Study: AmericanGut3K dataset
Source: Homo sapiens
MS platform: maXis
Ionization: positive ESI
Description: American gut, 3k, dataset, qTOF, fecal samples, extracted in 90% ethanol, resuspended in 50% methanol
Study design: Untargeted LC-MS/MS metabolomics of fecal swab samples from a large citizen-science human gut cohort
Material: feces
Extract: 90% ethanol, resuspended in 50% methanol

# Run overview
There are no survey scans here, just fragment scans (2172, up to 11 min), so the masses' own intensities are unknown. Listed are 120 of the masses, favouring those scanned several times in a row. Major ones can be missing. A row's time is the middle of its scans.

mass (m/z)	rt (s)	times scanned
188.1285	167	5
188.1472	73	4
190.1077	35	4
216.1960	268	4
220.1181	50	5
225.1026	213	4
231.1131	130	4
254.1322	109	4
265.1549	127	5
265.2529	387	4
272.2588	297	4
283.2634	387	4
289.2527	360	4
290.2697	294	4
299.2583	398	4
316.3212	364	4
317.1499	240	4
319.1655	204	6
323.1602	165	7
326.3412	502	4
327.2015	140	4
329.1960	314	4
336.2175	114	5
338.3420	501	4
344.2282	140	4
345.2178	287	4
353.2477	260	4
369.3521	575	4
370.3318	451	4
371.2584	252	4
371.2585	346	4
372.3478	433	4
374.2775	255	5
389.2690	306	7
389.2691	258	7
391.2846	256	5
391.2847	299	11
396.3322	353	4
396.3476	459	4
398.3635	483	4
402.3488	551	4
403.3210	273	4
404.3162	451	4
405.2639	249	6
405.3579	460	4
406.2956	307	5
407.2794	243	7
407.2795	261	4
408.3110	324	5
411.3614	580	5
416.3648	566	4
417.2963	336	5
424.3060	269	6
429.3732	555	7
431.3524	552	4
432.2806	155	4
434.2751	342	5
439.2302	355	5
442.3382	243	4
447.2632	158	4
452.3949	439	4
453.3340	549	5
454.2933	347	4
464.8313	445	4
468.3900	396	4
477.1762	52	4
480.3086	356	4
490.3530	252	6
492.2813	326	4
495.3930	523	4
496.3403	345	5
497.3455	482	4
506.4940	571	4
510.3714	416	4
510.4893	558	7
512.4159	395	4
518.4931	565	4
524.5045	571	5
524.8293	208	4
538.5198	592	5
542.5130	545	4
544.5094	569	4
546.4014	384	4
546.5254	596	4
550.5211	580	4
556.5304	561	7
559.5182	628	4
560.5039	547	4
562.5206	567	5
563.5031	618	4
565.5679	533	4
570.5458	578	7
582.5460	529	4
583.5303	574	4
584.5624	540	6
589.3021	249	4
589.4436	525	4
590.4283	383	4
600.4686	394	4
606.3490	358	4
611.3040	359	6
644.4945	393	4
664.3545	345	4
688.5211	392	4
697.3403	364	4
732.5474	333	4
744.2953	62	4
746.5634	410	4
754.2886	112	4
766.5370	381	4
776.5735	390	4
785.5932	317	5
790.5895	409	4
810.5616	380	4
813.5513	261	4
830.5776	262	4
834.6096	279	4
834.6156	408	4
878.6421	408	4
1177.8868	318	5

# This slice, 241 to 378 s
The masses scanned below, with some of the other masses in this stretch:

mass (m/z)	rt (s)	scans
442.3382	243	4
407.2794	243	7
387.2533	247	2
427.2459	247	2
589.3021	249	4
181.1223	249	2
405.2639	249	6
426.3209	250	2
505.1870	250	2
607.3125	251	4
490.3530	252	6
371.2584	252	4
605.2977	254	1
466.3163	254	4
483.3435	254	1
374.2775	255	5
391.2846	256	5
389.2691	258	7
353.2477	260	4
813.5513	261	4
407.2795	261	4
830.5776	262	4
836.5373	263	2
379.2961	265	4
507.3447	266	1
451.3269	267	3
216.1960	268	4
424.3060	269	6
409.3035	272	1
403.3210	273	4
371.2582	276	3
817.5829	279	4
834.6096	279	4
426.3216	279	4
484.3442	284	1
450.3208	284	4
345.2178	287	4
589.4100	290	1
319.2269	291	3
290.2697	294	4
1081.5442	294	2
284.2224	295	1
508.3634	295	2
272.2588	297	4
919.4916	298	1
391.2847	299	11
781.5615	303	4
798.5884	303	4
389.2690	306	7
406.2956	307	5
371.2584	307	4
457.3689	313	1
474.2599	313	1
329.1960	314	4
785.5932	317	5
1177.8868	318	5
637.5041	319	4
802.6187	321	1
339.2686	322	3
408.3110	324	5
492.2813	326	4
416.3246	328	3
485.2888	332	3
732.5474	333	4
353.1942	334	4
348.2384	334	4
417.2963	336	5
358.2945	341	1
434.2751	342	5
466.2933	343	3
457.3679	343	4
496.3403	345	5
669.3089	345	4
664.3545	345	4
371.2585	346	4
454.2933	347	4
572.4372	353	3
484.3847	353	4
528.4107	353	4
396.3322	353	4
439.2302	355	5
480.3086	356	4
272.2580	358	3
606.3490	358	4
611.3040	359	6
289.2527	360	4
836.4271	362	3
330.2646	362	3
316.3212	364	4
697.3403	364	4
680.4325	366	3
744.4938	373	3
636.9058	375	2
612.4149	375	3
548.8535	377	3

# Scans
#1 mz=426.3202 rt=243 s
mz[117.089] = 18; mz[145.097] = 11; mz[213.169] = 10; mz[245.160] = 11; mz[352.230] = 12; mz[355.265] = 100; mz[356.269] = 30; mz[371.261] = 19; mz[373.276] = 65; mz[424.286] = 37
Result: The ion is C24H44NO5+. A better scan would help confirm this.

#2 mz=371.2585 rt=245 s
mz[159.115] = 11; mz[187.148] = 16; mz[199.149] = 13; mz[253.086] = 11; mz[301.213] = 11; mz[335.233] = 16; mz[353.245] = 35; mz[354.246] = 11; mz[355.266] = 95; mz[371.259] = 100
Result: The ion is C24H35O3+. May be an in-source fragment.

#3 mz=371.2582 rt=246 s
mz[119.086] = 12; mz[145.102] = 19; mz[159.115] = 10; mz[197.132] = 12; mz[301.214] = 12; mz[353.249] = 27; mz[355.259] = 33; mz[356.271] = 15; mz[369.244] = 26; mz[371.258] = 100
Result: The ion is C24H35O3+.

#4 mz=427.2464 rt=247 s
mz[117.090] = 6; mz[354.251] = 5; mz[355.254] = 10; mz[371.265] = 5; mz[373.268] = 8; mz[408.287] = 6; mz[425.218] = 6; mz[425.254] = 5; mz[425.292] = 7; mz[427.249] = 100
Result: Ion formula probably C26H35O5+. A better scan would help confirm this.

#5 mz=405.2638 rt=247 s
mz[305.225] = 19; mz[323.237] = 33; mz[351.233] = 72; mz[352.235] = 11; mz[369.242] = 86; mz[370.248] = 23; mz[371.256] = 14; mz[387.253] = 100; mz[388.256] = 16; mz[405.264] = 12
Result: Likely formula C24H36O5 ([M+H]+, ion C24H37O5+). Confidence 0.97. Class: Steroids and steroid derivatives.
Assigned peaks:
  m/z 323.237 C23H31O+
  m/z 351.233 C24H31O2+
  m/z 369.242 C24H33O3+
  m/z 387.253 C24H35O4+
  m/z 405.264 C24H37O5+ (precursor)
Ranked candidates for C24H36O5 [M+H]+:
  7beta-hydroxy-3,12-dioxo-5beta-cholan-24-oate, CC(CCC(=O)O)C1CCC2C3C(O)CC4CC(=O)CCC4(C)C3CC(=O)C12C: 0.19
  3alpha-Hydroxy-1,7-dioxo-5beta-cholan-24-oic Acid, CC(CCC(=O)O)C1CCC2C3C(=O)CC4CC(O)CC(=O)C4(C)C3CCC12C: 0.05
  6,7-diketolithocholic acid, CC(CCC(=O)O)C1CCC2C3C(=O)C(=O)C4CC(O)CCC4(C)C3CCC12C: 0.05
  2beta,3beta-Dihydroxy-6-oxo-5alpha-chol-7-en-24-oic acid, CC(CCC(=O)O)C1CCC2C3=CC(=O)C4CC(O)C(O)CC4(C)C3CCC21C: 0.03
  not listed: 0.68

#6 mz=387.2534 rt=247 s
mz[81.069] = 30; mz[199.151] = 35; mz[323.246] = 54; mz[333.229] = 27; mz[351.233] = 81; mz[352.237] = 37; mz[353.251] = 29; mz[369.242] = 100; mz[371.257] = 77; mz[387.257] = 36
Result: Appears at about the same time as scan 5, and the two masses fit one molecule, C24H36O5, as [M+H]+ there and [M+H-H2O]+ here. That would make the ion C24H35O4+.

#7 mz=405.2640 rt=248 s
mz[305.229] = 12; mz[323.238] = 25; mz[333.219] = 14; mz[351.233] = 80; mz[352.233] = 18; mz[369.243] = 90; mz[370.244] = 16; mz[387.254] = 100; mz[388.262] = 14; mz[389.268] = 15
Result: Likely formula C24H36O5 ([M+H]+, ion C24H37O5+). Confidence 0.95. Class: Steroids and steroid derivatives.
Assigned peaks:
  m/z 323.238 C23H31O+
  m/z 351.233 C24H31O2+
  m/z 369.243 C24H33O3+
  m/z 387.254 C24H35O4+
  m/z 388.262 C24H36O4+•
Ranked candidates for C24H36O5 [M+H]+:
  7beta-hydroxy-3,12-dioxo-5beta-cholan-24-oate, CC(CCC(=O)O)C1CCC2C3C(O)CC4CC(=O)CCC4(C)C3CC(=O)C12C: 0.19
  3alpha-Hydroxy-1,7-dioxo-5beta-cholan-24-oic Acid, CC(CCC(=O)O)C1CCC2C3C(=O)CC4CC(O)CC(=O)C4(C)C3CCC12C: 0.05
  6,7-diketolithocholic acid, CC(CCC(=O)O)C1CCC2C3C(=O)C(=O)C4CC(O)CCC4(C)C3CCC12C: 0.05
  2beta,3beta-Dihydroxy-6-oxo-5alpha-chol-7-en-24-oic acid, CC(CCC(=O)O)C1CCC2C3=CC(=O)C4CC(O)C(O)CC4(C)C3CCC21C: 0.03
  not listed: 0.68

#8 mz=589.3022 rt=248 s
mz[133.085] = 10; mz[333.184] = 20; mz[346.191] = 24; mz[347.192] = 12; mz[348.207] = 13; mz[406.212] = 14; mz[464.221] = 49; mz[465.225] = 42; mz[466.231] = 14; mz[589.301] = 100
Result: Likely formula C33H40N4O6 ([M+H]+, ion C33H41N4O6+). Confidence 0.73. Class: Tetrapyrroles and derivatives.
Assigned peaks:
  m/z 346.191 C22H24N3O+
  m/z 348.207 C22H26N3O+
  m/z 406.212 C24H28N3O3+
  m/z 464.221 C31H30NO3+
  m/z 465.225 C26H31N3O5+•
  m/z 589.301 C33H41N4O6+ (precursor)
Ranked candidates for C33H40N4O6 [M+H]+:
  CC=C1C(=CC2=NC(=Cc3[nH]c(CC4NC(=O)C(CC)=C4C)c(C)c3CCC(=O)O)C(CCC(=O)O)=C2C)NC(=O)C1C (in silico): 0.10
  not listed: 0.90

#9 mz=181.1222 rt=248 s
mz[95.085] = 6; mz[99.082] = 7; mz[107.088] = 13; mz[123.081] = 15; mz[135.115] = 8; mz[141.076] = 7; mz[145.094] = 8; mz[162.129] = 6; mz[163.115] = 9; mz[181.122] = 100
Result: Likely formula C11H16O2 ([M+H]+, ion C11H17O2+).

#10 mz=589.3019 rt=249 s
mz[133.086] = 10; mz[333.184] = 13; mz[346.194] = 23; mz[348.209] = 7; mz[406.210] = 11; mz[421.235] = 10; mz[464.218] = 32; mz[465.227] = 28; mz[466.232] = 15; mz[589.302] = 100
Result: Ion formula probably C33H41N4O6+. Confidence 0.55. Class: Tetrapyrroles and derivatives.
Assigned peaks:
  m/z 346.194 C24H26O2+•
  m/z 348.209 C24H28O2+•
  m/z 406.210 C21H30N2O6+•
  m/z 421.235 C22H33N2O6+
  m/z 464.218 C26H30N3O5+
  m/z 465.227 C28H33O6+
  m/z 466.232 C26H32N3O5+
  m/z 589.302 C33H41N4O6+ (precursor)
Ranked candidates for C33H40N4O6 [M+H]+:
  C=CC1=C(C)C(CC2=NC(=Cc3[nH]c(CC4NC(=O)C(C)=C4CC)c(C)c3CCC(=O)O)C(CCC(=O)O)=C2C)NC1=O: 0.39
  not listed: 0.61

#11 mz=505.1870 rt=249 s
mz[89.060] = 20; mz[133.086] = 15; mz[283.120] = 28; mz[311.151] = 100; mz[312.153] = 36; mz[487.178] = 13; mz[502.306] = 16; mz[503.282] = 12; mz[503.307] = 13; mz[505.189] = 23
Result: Ion formula probably C22H29N6O6S+.

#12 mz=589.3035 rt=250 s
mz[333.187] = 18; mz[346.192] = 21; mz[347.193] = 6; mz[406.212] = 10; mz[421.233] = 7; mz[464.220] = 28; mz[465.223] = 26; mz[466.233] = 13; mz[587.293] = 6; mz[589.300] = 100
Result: Likely formula C33H40N4O6 ([M+H]+, ion C33H41N4O6+). Confidence 0.83. Class: Tetrapyrroles and derivatives.
Assigned peaks:
  m/z 346.192 C22H24N3O+
  m/z 406.212 C24H28N3O3+
  m/z 421.233 C22H33N2O6+
  m/z 464.220 C28H32O6+•
  m/z 466.233 C26H32N3O5+
  m/z 589.300 C33H41N4O6+ (precursor)
Ranked candidates for C33H40N4O6 [M+H]+:
  CC=C1C(=CC2=NC(=Cc3[nH]c(CC4NC(=O)C(CC)=C4C)c(C)c3CCC(=O)O)C(CCC(=O)O)=C2C)NC(=O)C1C (in silico): 0.13
  not listed: 0.87

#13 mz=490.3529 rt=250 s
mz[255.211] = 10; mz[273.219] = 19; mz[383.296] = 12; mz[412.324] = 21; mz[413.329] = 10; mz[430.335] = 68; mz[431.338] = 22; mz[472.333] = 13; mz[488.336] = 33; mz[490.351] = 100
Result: The ion is C29H48NO5+. A better scan would help confirm this.

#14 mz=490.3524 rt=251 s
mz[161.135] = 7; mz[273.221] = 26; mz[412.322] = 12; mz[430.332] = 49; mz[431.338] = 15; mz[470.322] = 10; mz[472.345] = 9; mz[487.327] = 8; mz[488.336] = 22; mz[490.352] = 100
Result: Likely formula C29H47NO5 ([M+H]+, ion C29H48NO5+). Confidence 0.87. Class: Steroids and steroid derivatives.
Assigned peaks:
  m/z 273.221 C19H29O+
  m/z 412.322 C27H42NO2+
  m/z 430.332 C27H44NO3+
  m/z 490.352 C29H48NO5+ (precursor)
Ranked candidates for C29H47NO5 [M+H]+:
  CC(=O)OC1CC(CO)CNC12OC1CC3C4CCC5CC(O)CCC5(C)C4CCC3(C)C1C2C (in silico): 0.15
  CC(=O)OC1CCC2(C)C(CCC3C2CCC2(C)C3CC3OC4(NCC(CO)CC4O)C(C)C32)C1 (in silico): 0.03
  not listed: 0.82

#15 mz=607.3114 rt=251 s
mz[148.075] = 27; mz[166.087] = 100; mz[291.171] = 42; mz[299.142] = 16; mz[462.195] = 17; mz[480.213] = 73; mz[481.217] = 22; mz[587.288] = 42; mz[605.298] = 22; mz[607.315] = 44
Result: Likely formula C33H42N4O7 ([M+H]+, ion C33H43N4O7+). Confidence 0.73. Class: Tetrapyrroles and derivatives.
Assigned peaks:
  m/z 148.075 C9H10NO+
  m/z 166.087 C9H12NO2+
  m/z 291.171 C16H23N2O3+
  m/z 299.142 C22H19O+
  m/z 462.195 C30H26N2O3+•
  m/z 480.213 C26H30N3O6+
  m/z 607.315 C33H43N4O7+ (precursor)

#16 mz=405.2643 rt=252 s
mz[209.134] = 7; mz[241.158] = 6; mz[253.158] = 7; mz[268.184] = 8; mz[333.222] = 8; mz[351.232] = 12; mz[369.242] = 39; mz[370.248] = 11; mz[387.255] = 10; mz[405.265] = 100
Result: Likely formula C24H36O5 ([M+H]+, ion C24H37O5+). Confidence 0.75. Class: Steroids and steroid derivatives.
Assigned peaks:
  m/z 241.158 C17H21O+
  m/z 333.222 C24H29O+
  m/z 351.232 C24H31O2+
  m/z 369.242 C24H33O3+
  m/z 405.265 C24H37O5+ (precursor)

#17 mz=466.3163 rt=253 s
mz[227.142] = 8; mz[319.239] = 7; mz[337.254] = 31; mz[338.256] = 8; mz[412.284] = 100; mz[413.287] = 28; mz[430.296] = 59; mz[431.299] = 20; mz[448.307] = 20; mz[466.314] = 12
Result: [M+H]+, C26H43NO6, C1(O)CC2CC(O)CCC2(C)C2CC(O)C3(C)C(C(C)CCC(=O)NCC(=O)O)CCC3C12, glycocholic acid [level 2]. Compound class: Lipids and lipid-like molecules > Steroids and steroid derivatives.
Assigned peaks:
  m/z 412.284 C26H38NO3+
  m/z 430.296 C26H40NO4+
  m/z 448.307 C26H42NO5+
  m/z 466.314 C26H44NO6+ (precursor)

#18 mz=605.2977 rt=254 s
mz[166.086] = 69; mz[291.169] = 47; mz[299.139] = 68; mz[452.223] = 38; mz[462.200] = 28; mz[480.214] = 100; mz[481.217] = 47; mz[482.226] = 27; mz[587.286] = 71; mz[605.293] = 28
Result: Likely formula C33H40N4O7 ([M+H]+, ion C33H41N4O7+). Confidence 0.95. Class: Tetrapyrroles and derivatives.
Assigned peaks:
  m/z 166.086 C9H12NO2+
  m/z 299.139 C17H19N2O3+
  m/z 452.223 C30H30NO3+
  m/z 480.214 C26H30N3O6+
  m/z 587.286 C33H39N4O6+
  m/z 605.293 C33H41N4O7+ (precursor)

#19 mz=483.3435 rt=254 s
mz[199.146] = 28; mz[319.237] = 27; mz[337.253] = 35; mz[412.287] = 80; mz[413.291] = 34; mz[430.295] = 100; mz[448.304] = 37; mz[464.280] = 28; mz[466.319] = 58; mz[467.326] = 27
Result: Appears at about the same time as scan 17, and the two masses fit one molecule, C26H43NO6, as [M+H]+ there and [M+NH4]+ here. The ion is then C26H47N2O6+.

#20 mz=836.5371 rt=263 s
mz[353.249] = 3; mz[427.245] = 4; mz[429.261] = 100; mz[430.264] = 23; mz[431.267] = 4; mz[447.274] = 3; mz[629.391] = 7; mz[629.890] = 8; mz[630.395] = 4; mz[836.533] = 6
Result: The ion is C48H76NaO10+. What was isolated is the M+1 isotope of that ion. Confidence 0.98.

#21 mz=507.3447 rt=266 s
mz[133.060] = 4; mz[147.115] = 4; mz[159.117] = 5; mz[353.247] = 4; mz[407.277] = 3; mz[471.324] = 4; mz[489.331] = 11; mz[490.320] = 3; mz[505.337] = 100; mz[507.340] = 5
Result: Ion formula probably C28H47N2O6+. A better scan would help confirm this. Much of the strong signal is not assigned to this ion.

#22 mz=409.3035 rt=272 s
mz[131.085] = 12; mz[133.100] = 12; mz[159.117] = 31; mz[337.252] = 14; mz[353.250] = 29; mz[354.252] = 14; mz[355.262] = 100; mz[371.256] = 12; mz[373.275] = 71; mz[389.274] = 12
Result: Fragments with one fitting formula: 159.117 C12H15+, 131.085 C10H11+.

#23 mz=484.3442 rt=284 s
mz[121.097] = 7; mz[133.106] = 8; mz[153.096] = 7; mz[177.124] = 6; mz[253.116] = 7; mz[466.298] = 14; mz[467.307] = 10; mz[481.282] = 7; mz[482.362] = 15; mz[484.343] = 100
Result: Fragments with one fitting formula: 121.097 C4H13N2O2+.

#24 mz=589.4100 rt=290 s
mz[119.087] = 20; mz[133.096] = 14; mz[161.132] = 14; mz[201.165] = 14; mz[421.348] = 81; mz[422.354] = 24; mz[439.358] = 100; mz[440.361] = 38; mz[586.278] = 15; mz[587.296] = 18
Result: The ion is C35H57O7+. Confidence 0.98.
Assigned peaks:
  m/z 161.132 C12H17+
  m/z 201.165 C15H21+
  m/z 421.348 C30H45O+
  m/z 422.354 C30H46O+•
  m/z 439.358 C30H47O2+

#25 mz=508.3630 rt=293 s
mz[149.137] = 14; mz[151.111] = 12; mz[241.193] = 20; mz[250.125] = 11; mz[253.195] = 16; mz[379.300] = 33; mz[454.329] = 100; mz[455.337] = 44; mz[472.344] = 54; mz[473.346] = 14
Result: The ion is C29H50NO6+. Confidence 1.00. Class: Steroids and steroid derivatives.
Assigned peaks:
  m/z 151.111 C10H15O+
  m/z 253.195 C19H25+
  m/z 379.300 C27H39O+
  m/z 454.329 C26H46O6+•
  m/z 455.337 C26H47O6+

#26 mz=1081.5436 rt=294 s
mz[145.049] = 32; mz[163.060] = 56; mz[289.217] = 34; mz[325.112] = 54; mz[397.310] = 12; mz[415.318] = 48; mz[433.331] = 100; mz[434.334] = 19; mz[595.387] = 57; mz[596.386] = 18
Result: The ion is C51H85O24+. Confidence 0.99. Class: Steroids and steroid derivatives.
Assigned peaks:
  m/z 145.049 C6H9O4+
  m/z 163.060 C6H11O5+
  m/z 289.217 C19H29O2+
  m/z 325.112 C12H21O10+
  m/z 397.310 C27H41O2+
  m/z 433.331 C27H45O4+

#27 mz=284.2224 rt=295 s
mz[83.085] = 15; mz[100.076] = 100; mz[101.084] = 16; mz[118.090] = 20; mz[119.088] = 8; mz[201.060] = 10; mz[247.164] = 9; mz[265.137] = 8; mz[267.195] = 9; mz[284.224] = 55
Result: Likely formula C16H29NO3 ([M+H]+, ion C16H30NO3+). Confidence 0.78.
Assigned peaks:
  m/z 83.085 C6H11+
  m/z 100.076 C5H10NO+
  m/z 267.195 C16H27O3+
  m/z 284.224 C16H30NO3+ (precursor)
Ranked candidates for C16H31NO4 [M+H-H2O]+:
  CCCCCCCCC(O)CC(=O)NCCCCC(=O)O (in silico): 0.13
  not listed: 0.87

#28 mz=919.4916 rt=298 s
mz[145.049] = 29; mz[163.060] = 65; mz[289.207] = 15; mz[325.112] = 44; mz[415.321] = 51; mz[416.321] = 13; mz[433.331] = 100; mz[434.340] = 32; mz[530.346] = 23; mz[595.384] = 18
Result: Ion formula probably C45H75O19+. Confidence 0.80. Class: Steroids and steroid derivatives.
Assigned peaks:
  m/z 145.049 C6H9O4+
  m/z 163.060 C6H11O5+
  m/z 415.321 C27H43O3+
  m/z 433.331 C27H45O4+
  m/z 434.340 C27H46O4+•
  m/z 530.346 C28H50O9+•
  m/z 595.384 C33H55O9+
Ranked candidates for C45H74O19 [M+H]+:
  CC1=C(CCC(C)COC2OC(CO)C(O)C(O)C2O)OC2CC3C4CCC5CC(OC6OC(CO)C(O)C(O)C6OC6OC(CO)C(O)C(O)C6O)C(O)CC5(C)C4CCC3(C)C12: 0.20
  CC1CCC2(OC1)OC1CC3C4CCC5CC(OC6OC(CO)C(OC7OC(CO)C(O)C(O)C7O)C(O)C6OC6OC(CO)C(O)C(O)C6O)C(O)CC5(C)C4CCC3(C)C1C2C: 0.09
  not listed: 0.71

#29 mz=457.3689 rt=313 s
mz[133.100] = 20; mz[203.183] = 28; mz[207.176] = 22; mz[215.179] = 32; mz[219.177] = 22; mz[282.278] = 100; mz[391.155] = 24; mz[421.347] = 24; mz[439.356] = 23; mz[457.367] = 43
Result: The ion is C30H49O3+. A better scan would help confirm this. Much of the strong signal is not assigned to this ion.

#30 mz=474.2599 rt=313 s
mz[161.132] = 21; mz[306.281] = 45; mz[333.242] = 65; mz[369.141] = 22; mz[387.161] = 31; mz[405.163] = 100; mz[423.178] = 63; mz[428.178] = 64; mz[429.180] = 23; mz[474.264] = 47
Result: Ion formula probably C21H42NNaO7P+. Another ion of the same compound would help confirm this. Much of the strong signal is not assigned to this ion.

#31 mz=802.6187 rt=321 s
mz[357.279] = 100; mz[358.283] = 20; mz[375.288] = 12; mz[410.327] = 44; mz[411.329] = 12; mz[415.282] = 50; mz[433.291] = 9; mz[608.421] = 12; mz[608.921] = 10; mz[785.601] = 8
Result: The ion is C48H84NO8+. Another ion of the same compound would help confirm this. Confidence 0.92.
Assigned peaks:
  m/z 357.279 C24H37O2+
  m/z 410.327 C24H44NO4+
  m/z 433.291 C33H37+

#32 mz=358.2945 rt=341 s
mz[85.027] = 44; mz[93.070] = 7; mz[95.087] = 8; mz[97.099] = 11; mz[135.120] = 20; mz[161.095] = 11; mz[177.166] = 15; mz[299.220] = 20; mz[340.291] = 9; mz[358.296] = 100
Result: [M+H]+ of CAR 13:0, C20H39NO4 (rule-based lipid annotation). Branching and the place of the chain on the backbone are not determined.
Assigned peaks:
  m/z 85.027 C4H5O2+
  m/z 93.070 C7H9+
  m/z 161.095 C11H13O+
  m/z 358.296 C20H40NO4+ (precursor)

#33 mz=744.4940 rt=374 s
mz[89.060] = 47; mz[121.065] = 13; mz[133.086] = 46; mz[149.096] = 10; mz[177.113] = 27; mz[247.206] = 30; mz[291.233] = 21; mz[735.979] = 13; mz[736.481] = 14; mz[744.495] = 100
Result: Fragments with one fitting formula: 149.096 C10H13O+, 133.086 C6H13O3+, 121.065 C8H9O+, 89.060 C4H9O2+. Commonly read as 133.086 (polyethylene glycol unit), 89.060 (polyethylene glycol unit), though other structures fit.

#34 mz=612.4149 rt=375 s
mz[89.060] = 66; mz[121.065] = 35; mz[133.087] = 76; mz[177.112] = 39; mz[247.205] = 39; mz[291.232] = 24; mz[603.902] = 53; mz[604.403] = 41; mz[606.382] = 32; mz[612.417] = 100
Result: Fragments with one fitting formula: 89.060 C4H9O2+. Commonly read as 89.060 (polyethylene glycol unit), though other structures fit.

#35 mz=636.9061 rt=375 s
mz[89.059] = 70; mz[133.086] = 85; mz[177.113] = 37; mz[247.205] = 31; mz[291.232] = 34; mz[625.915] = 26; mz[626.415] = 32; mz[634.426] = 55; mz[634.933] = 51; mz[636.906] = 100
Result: Fragments with one fitting formula: 133.086 C6H13O3+, 89.059 C4H9O2+. Commonly read as 133.086 (polyethylene glycol unit), 89.059 (polyethylene glycol unit), though other structures fit.

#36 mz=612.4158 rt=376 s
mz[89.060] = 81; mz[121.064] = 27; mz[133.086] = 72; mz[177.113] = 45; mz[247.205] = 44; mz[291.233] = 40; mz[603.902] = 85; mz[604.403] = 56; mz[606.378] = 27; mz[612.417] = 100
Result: Fragments with one fitting formula: 133.086 C6H13O3+, 89.060 C4H9O2+. Commonly read as 133.086 (polyethylene glycol unit), 89.060 (polyethylene glycol unit), though other structures fit.

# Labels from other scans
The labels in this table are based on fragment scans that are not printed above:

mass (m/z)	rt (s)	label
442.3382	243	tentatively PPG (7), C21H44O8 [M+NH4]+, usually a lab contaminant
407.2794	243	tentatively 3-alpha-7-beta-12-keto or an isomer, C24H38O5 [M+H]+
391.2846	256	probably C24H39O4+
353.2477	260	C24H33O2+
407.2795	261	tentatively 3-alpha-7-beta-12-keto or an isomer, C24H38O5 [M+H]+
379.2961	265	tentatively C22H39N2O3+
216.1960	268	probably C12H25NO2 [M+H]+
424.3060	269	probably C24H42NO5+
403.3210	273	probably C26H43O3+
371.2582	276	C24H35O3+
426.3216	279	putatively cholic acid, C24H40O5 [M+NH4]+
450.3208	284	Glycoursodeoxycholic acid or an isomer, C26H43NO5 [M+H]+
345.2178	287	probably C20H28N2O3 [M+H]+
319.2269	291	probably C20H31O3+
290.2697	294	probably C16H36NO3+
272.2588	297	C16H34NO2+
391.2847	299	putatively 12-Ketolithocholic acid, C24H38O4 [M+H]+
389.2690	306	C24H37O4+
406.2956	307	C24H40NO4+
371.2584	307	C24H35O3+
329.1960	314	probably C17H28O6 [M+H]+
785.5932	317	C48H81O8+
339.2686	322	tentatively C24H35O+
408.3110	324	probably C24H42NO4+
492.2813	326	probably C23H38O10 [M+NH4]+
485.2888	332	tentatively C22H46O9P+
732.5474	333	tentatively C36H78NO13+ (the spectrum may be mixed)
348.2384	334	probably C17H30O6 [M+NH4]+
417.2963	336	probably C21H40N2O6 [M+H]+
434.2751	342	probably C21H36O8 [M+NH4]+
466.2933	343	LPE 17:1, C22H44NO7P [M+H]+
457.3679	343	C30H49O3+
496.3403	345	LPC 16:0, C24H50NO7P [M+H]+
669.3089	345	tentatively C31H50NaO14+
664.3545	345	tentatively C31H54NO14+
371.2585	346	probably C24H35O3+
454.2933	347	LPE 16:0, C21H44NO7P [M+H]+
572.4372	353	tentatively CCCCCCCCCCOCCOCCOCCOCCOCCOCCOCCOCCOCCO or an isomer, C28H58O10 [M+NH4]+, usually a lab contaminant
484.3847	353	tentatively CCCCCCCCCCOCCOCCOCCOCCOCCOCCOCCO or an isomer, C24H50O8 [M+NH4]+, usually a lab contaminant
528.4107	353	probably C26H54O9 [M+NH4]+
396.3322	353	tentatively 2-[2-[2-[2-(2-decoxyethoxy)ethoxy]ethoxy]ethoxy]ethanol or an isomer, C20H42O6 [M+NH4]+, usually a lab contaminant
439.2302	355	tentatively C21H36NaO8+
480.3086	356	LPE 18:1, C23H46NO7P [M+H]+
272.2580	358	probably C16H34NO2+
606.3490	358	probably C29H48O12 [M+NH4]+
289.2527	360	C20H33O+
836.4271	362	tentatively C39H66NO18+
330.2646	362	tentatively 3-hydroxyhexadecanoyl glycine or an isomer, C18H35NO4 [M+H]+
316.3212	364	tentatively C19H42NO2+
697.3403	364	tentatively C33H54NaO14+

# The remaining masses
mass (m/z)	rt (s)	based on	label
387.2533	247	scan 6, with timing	probably [M+H-H2O]+ of the molecule that gives 405.2639 (C24H36O5)
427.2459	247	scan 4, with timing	tentatively C26H35O5+, though it may just be [M+Na]+ of the molecule that gives 405.2639 (C24H36O5)
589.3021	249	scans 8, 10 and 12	probably C33H40N4O6 [M+H]+
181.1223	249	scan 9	probably C11H16O2 [M+H]+
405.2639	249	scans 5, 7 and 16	probably C24H36O5 [M+H]+
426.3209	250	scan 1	probably C24H44NO5+
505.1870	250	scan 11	tentatively C22H29N6O6S+
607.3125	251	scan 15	probably C33H42N4O7 [M+H]+
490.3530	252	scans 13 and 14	probably C29H47NO5 [M+H]+
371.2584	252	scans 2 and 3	probably C24H35O3+
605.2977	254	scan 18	probably C33H40N4O7 [M+H]+
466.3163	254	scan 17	putatively glycocholic acid, C26H43NO6 [M+H]+
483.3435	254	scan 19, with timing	probably [M+NH4]+ of the molecule that gives 466.3163 (putatively glycocholic acid)
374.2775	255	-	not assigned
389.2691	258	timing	probably [M+H-H2O]+ of the molecule that gives 407.2795 (tentatively 3-alpha-7-beta-12-keto or an isomer)
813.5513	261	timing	probably [2M+H]+ of the molecule that gives 407.2795 (tentatively 3-alpha-7-beta-12-keto or an isomer)
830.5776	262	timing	probably [2M+NH4]+ of the molecule that gives 407.2795 (tentatively 3-alpha-7-beta-12-keto or an isomer)
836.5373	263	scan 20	perhaps an isotope peak of C48H76NaO10+
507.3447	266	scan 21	tentatively C28H47N2O6+ (the spectrum may be mixed)
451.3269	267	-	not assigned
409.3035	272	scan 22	not assigned
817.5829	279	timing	probably [2M+H]+ of the molecule that gives 426.3216 (putatively cholic acid)
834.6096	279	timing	probably [2M+NH4]+ of the molecule that gives 426.3216 (putatively cholic acid)
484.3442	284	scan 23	not assigned
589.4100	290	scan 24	C35H57O7+
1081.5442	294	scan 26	C51H85O24+
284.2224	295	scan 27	probably C16H29NO3 [M+H]+
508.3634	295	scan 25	C29H50NO6+
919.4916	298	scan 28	tentatively C45H75O19+
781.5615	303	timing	probably [2M+H]+ of the molecule that gives 391.2847 (putatively 12-Ketolithocholic acid)
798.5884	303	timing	probably [2M+NH4]+ of the molecule that gives 391.2847 (putatively 12-Ketolithocholic acid)
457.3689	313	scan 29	probably C30H49O3+ (the spectrum may be mixed)
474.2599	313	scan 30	tentatively C21H42NNaO7P+ (the spectrum may be mixed)
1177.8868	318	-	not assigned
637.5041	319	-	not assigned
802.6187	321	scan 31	probably C48H84NO8+
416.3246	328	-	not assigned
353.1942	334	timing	probably [M+Na]+ of the molecule that gives 348.2384 (C17H30O6)
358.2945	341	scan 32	CAR 13:0, C20H39NO4 [M+H]+
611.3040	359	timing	probably [M+Na]+ of the molecule that gives 606.3490 (C29H48O12)
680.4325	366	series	probably an ethoxylated polymer, in a series with steps of C2H4O
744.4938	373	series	probably an ethoxylated polymer, in a series with steps of C2H4O
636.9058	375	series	probably an ethoxylated polymer, in a series with steps of C2H4O
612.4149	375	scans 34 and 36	not assigned
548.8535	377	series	probably an ethoxylated polymer, in a series with steps of C2H4O

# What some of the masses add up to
- At 249 s, 2 masses probably come from one molecule, C24H36O5: 405.2639 [M+H]+ and 387.2533 [M+H-H2O]+.
- At 254 s, 2 masses probably come from one molecule, putatively glycocholic acid (C26H43NO6): 466.3163 [M+H]+ and 483.3435 [M+NH4]+.
- At 261 s, 4 masses probably come from one molecule, tentatively 3-alpha-7-beta-12-keto or an isomer (C24H38O5): 407.2795 [M+H]+, 389.2691 [M+H-H2O]+, 813.5513 [2M+H]+ and 830.5776 [2M+NH4]+.
- At 279 s, 3 masses probably come from one molecule, putatively cholic acid (C24H40O5): 426.3216 [M+NH4]+, 817.5829 [2M+H]+ and 834.6096 [2M+NH4]+.
- At 299 s, 3 masses probably come from one molecule, putatively 12-Ketolithocholic acid (C24H38O4): 391.2847 [M+H]+, 781.5615 [2M+H]+ and 798.5884 [2M+NH4]+.
- At 334 s, 2 masses probably come from one molecule, C17H30O6: 348.2384 [M+NH4]+ and 353.1942 [M+Na]+.
- At 358 s, 2 masses probably come from one molecule, C29H48O12: 606.3490 [M+NH4]+ and 611.3040 [M+Na]+.